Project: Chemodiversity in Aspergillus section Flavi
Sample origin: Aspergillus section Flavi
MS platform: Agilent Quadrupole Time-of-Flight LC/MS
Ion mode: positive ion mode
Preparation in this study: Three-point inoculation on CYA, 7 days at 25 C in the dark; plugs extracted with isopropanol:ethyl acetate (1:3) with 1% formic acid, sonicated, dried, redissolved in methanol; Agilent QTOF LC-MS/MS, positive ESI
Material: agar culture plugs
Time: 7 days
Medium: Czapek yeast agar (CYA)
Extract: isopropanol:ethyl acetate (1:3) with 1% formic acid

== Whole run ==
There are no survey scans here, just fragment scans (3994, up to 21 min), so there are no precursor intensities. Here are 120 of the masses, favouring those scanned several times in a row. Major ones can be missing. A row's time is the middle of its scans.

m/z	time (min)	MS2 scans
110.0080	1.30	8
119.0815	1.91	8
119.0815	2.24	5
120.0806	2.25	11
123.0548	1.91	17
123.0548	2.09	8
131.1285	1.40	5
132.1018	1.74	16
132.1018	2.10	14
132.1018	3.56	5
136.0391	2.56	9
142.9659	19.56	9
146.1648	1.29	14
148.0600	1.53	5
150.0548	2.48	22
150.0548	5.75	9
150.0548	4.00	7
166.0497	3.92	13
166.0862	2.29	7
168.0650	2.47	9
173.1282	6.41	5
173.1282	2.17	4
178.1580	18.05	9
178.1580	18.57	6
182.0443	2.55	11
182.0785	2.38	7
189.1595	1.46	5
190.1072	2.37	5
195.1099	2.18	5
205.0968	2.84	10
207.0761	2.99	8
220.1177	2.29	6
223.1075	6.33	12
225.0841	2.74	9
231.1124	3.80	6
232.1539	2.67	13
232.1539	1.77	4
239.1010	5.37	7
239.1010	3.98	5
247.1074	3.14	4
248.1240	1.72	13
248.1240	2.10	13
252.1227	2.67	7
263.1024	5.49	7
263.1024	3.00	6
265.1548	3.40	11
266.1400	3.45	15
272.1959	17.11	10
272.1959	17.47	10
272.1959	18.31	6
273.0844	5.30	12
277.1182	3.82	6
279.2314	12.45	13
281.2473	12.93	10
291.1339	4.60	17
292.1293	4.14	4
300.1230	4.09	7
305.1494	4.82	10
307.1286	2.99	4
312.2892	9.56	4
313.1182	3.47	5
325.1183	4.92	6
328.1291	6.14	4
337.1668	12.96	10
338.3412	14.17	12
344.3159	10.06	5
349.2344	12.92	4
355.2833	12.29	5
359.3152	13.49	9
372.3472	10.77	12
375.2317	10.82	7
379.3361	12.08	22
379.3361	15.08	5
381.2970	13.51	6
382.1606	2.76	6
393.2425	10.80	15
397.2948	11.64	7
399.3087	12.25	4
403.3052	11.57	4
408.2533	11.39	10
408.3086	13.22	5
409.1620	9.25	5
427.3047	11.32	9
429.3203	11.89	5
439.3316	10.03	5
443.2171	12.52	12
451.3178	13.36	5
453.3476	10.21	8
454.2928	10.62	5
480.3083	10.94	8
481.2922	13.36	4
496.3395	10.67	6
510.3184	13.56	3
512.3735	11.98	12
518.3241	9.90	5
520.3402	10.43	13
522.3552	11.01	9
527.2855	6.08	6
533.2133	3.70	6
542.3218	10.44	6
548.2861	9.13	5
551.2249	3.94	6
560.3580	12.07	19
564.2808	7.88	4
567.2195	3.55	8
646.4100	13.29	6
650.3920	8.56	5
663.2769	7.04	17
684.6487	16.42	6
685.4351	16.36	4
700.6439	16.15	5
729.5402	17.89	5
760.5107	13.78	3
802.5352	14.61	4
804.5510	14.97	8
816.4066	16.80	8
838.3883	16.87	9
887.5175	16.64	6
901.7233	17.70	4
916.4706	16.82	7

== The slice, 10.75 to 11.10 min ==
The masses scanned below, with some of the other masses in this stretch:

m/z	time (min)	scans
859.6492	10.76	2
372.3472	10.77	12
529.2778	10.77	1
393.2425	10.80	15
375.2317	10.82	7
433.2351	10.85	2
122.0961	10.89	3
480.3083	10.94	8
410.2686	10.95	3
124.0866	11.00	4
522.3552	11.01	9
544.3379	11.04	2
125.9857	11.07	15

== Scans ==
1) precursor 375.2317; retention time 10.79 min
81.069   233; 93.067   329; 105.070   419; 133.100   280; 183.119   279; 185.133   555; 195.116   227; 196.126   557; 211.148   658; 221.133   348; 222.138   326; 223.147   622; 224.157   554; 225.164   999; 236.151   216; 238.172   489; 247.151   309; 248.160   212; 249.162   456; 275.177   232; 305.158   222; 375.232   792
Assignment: Ion formula probably C26H31O2+. Another ion of the same compound would help confirm this.
Assigned peaks:
  81.069 = C6H9+
  105.070 = C8H9+
  133.100 = C10H13+
  185.133 = C14H17+
  195.116 = C15H15+
  211.148 = C16H19+
  221.133 = C17H17+
  223.147 = C17H19+
  224.157 = C17H20+•
  225.164 = C17H21+
  238.172 = C18H22+•
  249.162 = C19H21+
  375.232 = C26H31O2+ precursor

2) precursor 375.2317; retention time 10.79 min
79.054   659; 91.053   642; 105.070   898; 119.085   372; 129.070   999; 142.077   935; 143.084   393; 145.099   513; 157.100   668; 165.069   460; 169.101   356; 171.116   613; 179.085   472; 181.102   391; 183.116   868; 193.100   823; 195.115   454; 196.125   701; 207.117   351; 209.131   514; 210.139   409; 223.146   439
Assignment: Ion formula probably C26H31O2+. Another ion of the same compound would help confirm this.
Assigned peaks:
  79.054 = C6H7+
  91.053 = C7H7+
  105.070 = C8H9+
  119.085 = C9H11+
  129.070 = C10H9+
  142.077 = C11H10+•
  143.084 = C11H11+
  157.100 = C12H13+
  165.069 = C13H9+
  169.101 = C13H13+
  171.116 = C13H15+
  179.085 = C14H11+
  181.102 = C14H13+
  183.116 = C14H15+
  193.100 = C15H13+
  195.115 = C15H15+
  196.125 = C15H16+•
  207.117 = C16H15+
  210.139 = C16H18+•

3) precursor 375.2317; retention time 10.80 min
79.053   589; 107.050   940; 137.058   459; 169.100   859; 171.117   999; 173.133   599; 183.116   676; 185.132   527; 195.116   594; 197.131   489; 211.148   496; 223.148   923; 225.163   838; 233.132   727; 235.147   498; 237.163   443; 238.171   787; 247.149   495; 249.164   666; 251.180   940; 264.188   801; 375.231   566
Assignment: Ion formula probably C26H31O2+. Another ion of the same compound would help confirm this.
Assigned peaks:
  79.053 = C6H7+
  169.100 = C13H13+
  171.117 = C13H15+
  173.133 = C13H17+
  183.116 = C14H15+
  185.132 = C14H17+
  195.116 = C15H15+
  197.131 = C15H17+
  211.148 = C16H19+
  223.148 = C17H19+
  225.163 = C17H21+
  233.132 = C18H17+
  235.147 = C18H19+
  237.163 = C18H21+
  238.171 = C18H22+•
  247.149 = C19H19+
  249.164 = C19H21+
  251.180 = C19H23+
  264.188 = C20H24+•
  375.231 = C26H31O2+ precursor

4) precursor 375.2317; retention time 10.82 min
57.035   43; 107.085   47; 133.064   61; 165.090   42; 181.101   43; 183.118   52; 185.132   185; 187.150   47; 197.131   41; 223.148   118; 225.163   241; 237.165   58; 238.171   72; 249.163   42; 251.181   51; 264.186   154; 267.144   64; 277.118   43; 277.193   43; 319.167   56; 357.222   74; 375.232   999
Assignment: Ion formula probably C26H31O2+.
Candidates for C26H30O2 [M+H]+, with the chance of each:
  CC1(C)CCC(C)(C)c2cc3c(cc21)CCC=C3Cc1ccc(C(=O)O)cc1 0.09
  C=C(C)C1CCC(c2cccc(C)c2)C1(C)C=CC(=O)OCc1ccccc1 0.06
  CC1(C)CCC(C)(C)c2cc3c(cc21)CCC=C3Cc1ccccc1C(=O)O 0.05
  none of these 0.80
Assigned peaks:
  107.085 = C8H11+
  133.064 = C9H9O+
  165.090 = C10H13O2+
  181.101 = C14H13+
  185.132 = C14H17+
  197.131 = C15H17+
  223.148 = C17H19+
  225.163 = C17H21+
  238.171 = C18H22+•
  249.163 = C19H21+
  264.186 = C20H24+•
  277.193 = C21H25+
  319.167 = C22H23O2+
  357.222 = C26H29O+
  375.232 = C26H31O2+ precursor

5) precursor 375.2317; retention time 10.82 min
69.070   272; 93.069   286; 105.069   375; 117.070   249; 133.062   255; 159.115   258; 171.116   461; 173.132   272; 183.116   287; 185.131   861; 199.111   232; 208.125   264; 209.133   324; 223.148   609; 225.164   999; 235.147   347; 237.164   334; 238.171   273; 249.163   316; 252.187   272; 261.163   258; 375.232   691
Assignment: Ion formula probably C26H31O2+. Another ion of the same compound would help confirm this.
Assigned peaks:
  69.070 = C5H9+
  93.069 = C7H9+
  105.069 = C8H9+
  117.070 = C9H9+
  171.116 = C13H15+
  173.132 = C13H17+
  183.116 = C14H15+
  185.131 = C14H17+
  199.111 = C14H15O+
  208.125 = C16H16+•
  209.133 = C16H17+
  223.148 = C17H19+
  225.164 = C17H21+
  235.147 = C18H19+
  237.164 = C18H21+
  238.171 = C18H22+•
  249.163 = C19H21+
  252.187 = C19H24+•
  261.163 = C20H21+
  375.232 = C26H31O2+ precursor

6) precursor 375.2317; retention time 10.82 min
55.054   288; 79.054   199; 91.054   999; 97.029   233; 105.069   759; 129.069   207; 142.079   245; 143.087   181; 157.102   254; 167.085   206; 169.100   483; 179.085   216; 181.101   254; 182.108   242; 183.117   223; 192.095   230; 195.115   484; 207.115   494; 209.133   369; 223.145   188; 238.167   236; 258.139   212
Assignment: Ion formula probably C26H31O2+. Another ion of the same compound would help confirm this.
Assigned peaks:
  55.054 = C4H7+
  79.054 = C6H7+
  91.054 = C7H7+
  97.029 = C5H5O2+
  105.069 = C8H9+
  129.069 = C10H9+
  167.085 = C13H11+
  179.085 = C14H11+
  181.101 = C14H13+
  182.108 = C14H14+•
  183.117 = C14H15+
  207.115 = C16H15+
  258.139 = C20H18+•

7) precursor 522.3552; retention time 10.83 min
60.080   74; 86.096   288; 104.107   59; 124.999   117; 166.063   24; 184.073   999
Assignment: LPC 18:1, C26H52NO7P, [M+H]+; lysophosphatidylcholine by its class-specific fragments.
Assigned peaks:
  60.080 = C3H10N+
  86.096 = C5H12N+
  104.107 = C5H14NO+
  124.999 = C2H6O4P+
  184.073 = C5H15NO4P+

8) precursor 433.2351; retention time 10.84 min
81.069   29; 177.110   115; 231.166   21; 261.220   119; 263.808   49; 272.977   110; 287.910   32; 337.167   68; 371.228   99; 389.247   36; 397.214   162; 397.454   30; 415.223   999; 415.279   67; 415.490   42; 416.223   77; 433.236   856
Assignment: Formula candidates: C23H33N2O6+ 0.11. Mass differences fit H2O to 415.223, 2 H2O to 397.214.

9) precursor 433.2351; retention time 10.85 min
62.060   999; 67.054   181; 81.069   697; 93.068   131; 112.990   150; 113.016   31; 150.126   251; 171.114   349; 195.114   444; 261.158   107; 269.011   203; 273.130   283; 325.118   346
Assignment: Low-mass fragments fit 81.069 C6H9+, 67.054 C5H7+, 62.060 C2H8NO+.

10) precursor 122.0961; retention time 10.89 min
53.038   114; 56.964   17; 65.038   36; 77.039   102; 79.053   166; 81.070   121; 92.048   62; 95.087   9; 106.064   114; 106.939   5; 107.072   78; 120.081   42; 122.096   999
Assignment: Composition C8H12N+; not identified further. Class: Pyridines and derivatives.
Assigned peaks:
  53.038 = C4H5+
  65.038 = C5H5+
  77.039 = C6H5+
  79.053 = C6H7+
  81.070 = C6H9+
  106.064 = C7H8N+
  122.096 = C8H12N+ precursor

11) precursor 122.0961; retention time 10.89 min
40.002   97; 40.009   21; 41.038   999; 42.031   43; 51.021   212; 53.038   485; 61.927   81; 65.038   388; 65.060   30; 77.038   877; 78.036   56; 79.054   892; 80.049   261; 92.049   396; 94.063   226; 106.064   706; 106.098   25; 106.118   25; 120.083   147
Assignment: Ion C8H12N+, likely [M+H]+ of C8H11N; structure open. Class: Pyridines and derivatives.
Candidates for C8H11N [M+H]+, with the chance of each:
  2,4,6-Trimethylpyridine, Cc1cc(C)nc(C)c1 0.28
  2,3,6-trimethylpyridine, Cc1ccc(C)c(C)n1 0.06
  2,3,5-Trimethylpyridine, Cc1cnc(C)c(C)c1 0.04
  none of these 0.62
Assigned peaks:
  41.038 = C3H5+
  53.038 = C4H5+
  65.038 = C5H5+
  77.038 = C6H5+
  79.054 = C6H7+
  80.049 = C5H6N+
  92.049 = C6H6N+
  106.064 = C7H8N+

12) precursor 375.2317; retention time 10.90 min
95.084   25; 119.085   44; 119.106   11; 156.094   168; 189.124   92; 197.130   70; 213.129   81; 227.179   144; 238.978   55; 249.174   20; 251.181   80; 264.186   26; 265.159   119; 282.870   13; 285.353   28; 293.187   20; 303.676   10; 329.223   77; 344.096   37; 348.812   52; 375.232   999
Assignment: Ion formula probably C26H31O2+. Another ion of the same compound would help confirm this.

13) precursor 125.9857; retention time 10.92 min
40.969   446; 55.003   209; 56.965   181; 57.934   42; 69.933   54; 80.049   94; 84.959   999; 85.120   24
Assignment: Reads as inorganic or metal-containing ion.

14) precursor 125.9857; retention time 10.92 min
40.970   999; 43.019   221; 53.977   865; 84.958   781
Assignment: Reads as inorganic or metal-containing ion.

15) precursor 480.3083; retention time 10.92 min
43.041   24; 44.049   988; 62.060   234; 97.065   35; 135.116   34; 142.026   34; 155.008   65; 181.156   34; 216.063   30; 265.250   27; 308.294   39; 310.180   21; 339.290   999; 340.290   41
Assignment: lysophosphatidylethanolamine; LPE 18:1; C23H46NO7P; [M+H]+.
Assigned peaks:
  44.049 = C2H6N+
  62.060 = C2H8NO+
  339.290 = C21H39O3+

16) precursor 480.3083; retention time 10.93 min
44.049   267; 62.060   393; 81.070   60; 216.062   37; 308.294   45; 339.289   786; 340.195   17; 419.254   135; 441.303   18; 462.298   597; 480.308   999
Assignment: LPE 18:1, C23H46NO7P, [M+H]+; lysophosphatidylethanolamine by its class-specific fragments.
Assigned peaks:
  44.049 = C2H6N+
  62.060 = C2H8NO+
  81.070 = C6H9+
  216.062 = C5H15NO6P+
  308.294 = C20H38NO+
  339.289 = C21H39O3+
  419.254 = C21H40O6P+
  462.298 = C23H45NO6P+
  480.308 = C23H47NO7P+ precursor

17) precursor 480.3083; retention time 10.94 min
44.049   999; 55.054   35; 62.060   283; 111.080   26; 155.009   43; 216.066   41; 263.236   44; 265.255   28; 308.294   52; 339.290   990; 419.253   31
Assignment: LPE 18:1, C23H46NO7P, [M+H]+; lysophosphatidylethanolamine by its class-specific fragments.
Assigned peaks:
  44.049 = C2H6N+
  62.060 = C2H8NO+
  155.009 = C3H8O5P+
  263.236 = C18H31O+
  308.294 = C20H38NO+
  339.290 = C21H39O3+

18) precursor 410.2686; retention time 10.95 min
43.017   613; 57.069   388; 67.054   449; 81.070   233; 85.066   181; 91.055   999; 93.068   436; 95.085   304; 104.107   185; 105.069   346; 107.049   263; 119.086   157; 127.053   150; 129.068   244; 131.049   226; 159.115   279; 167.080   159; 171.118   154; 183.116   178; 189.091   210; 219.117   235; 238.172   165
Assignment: Ion formula probably C26H36NO3+. Another ion of the same compound would help confirm this.
Assigned peaks:
  43.017 = C2H3O+
  57.069 = C4H9+
  67.054 = C5H7+
  81.070 = C6H9+
  91.055 = C7H7+
  95.085 = C7H11+
  105.069 = C8H9+
  107.049 = C7H7O+
  119.086 = C9H11+
  131.049 = C9H7O+
  183.116 = C14H15+
  189.091 = C12H13O2+
  219.117 = C17H15+
  238.172 = C18H22+•

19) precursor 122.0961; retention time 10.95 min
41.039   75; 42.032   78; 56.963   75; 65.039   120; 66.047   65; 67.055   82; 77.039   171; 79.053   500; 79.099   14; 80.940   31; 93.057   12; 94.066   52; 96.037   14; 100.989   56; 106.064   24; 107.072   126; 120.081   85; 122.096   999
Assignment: Ion C8H12N+, likely [M+H]+ of C8H11N; structure open. Class: Pyridines and derivatives.
Candidates for C8H11N [M+H]+, with the chance of each:
  2,4,6-Trimethylpyridine, Cc1cc(C)nc(C)c1 0.18
  2,3,6-trimethylpyridine, Cc1ccc(C)c(C)n1 0.06
  none of these 0.76
Assigned peaks:
  41.039 = C3H5+
  65.039 = C5H5+
  67.055 = C5H7+
  77.039 = C6H5+
  79.053 = C6H7+
  106.064 = C7H8N+
  107.072 = C7H9N+•
  122.096 = C8H12N+ precursor

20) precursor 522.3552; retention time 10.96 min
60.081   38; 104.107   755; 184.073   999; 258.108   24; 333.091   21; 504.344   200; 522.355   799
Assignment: lysophosphatidylcholine; LPC 18:1; C26H52NO7P; [M+H]+.
Assigned peaks:
  104.107 = C5H14NO+
  184.073 = C5H15NO4P+
  504.344 = C26H51NO6P+
  522.355 = C26H53NO7P+ precursor

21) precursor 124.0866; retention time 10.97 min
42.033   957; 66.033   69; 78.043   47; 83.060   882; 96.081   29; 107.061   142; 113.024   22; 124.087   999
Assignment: Composition C6H10N3+; not identified further.
Assigned peaks:
  42.033 = C2H4N+
  66.033 = C4H4N+
  83.060 = C4H7N2+
  107.061 = C6H7N2+
  124.087 = C6H10N3+ precursor

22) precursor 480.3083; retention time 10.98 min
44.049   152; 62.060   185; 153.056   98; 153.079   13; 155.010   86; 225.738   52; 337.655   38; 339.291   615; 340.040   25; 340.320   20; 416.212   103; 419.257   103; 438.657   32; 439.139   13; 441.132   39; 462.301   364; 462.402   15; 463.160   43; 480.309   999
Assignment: Level 3: LPE 18:1 | C23H46NO7P | [M+H]+.
Assigned peaks:
  44.049 = C2H6N+
  62.060 = C2H8NO+
  153.056 = C11H7N+•
  155.010 = C3H8O5P+
  419.257 = C21H40O6P+
  480.309 = C23H47NO7P+ precursor

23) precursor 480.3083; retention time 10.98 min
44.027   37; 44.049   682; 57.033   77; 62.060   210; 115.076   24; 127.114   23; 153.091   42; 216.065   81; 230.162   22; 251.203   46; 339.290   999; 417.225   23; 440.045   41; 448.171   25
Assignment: LPE 18:1, C23H46NO7P, [M+H]+; lysophosphatidylethanolamine by its class-specific fragments. The chain is known only by its carbons and double bonds.
Assigned peaks:
  44.049 = C2H6N+
  57.033 = C3H5O+
  62.060 = C2H8NO+
  153.091 = C9H13O2+
  339.290 = C21H39O3+

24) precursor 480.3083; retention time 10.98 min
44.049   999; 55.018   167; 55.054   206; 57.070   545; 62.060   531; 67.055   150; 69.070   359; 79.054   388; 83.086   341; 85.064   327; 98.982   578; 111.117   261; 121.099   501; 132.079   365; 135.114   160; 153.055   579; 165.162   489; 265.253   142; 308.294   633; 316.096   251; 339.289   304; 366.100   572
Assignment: Lipid: LPE 18:1 (C23H46NO7P, [M+H]+).
Assigned peaks:
  44.049 = C2H6N+
  55.018 = C3H3O+
  55.054 = C4H7+
  57.070 = C4H9+
  62.060 = C2H8NO+
  67.055 = C5H7+
  69.070 = C5H9+
  79.054 = C6H7+
  83.086 = C6H11+
  85.064 = C5H9O+
  111.117 = C8H15+
  165.162 = C12H21+
  265.253 = C18H33O+
  308.294 = C20H38NO+
  339.289 = C21H39O3+

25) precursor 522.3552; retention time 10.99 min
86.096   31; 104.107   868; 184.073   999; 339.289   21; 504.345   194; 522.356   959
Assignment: Lipid: LPC 18:1 (C26H52NO7P, [M+H]+).
Assigned peaks:
  104.107 = C5H14NO+
  184.073 = C5H15NO4P+
  504.345 = C26H51NO6P+
  522.356 = C26H53NO7P+ precursor

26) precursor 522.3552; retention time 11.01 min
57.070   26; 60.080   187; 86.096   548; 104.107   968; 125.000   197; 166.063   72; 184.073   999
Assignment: Level 3: LPC 18:1 | C26H52NO7P | [M+H]+.
Assigned peaks:
  60.080 = C3H10N+
  86.096 = C5H12N+
  104.107 = C5H14NO+
  125.000 = C2H6O4P+
  166.063 = C5H13NO3P+
  184.073 = C5H15NO4P+

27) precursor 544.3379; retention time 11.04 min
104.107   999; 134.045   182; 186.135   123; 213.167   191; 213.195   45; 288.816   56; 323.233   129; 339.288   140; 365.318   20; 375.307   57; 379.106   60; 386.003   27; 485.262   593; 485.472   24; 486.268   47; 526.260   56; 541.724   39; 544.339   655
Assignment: This mass peaks at the same time as that of scan 7, and the two masses fit one molecule, C26H52NO7P, as [M+H]+ there and [M+Na]+ here. The ion is then C26H52NNaO7P+.
Assigned peaks:
  104.107 = C5H14NO+
  134.045 = C4H8NO4+
  323.233 = C16H36O4P+
  485.262 = C23H43NaO7P+
  544.339 = C26H52NNaO7P+ precursor

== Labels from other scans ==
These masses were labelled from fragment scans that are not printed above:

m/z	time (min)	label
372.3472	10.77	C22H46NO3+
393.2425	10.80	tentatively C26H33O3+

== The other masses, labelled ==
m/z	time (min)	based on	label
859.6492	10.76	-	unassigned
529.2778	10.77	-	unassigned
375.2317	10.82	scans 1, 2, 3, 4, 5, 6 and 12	tentatively C26H31O2+
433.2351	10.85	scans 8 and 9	unassigned
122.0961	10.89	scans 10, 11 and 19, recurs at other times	probably C8H11N [M+H]+ (perhaps background, or a peak's tail)
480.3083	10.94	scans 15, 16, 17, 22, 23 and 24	LPE 18:1, C23H46NO7P [M+H]+
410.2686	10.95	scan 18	tentatively C26H36NO3+
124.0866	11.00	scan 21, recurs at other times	C6H10N3+ (perhaps background, or a peak's tail)
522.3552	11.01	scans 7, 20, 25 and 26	LPC 18:1, C26H52NO7P [M+H]+
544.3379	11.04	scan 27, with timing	probably [M+Na]+ of the molecule that gives 522.3552 (LPC 18:1)
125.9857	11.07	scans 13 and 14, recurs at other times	probably an inorganic or metal-containing ion (perhaps background, or a peak's tail)

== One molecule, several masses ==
- At 11.01 min, 2 masses probably come from one molecule, LPC 18:1 (C26H52NO7P): 522.3552 [M+H]+ and 544.3379 [M+Na]+.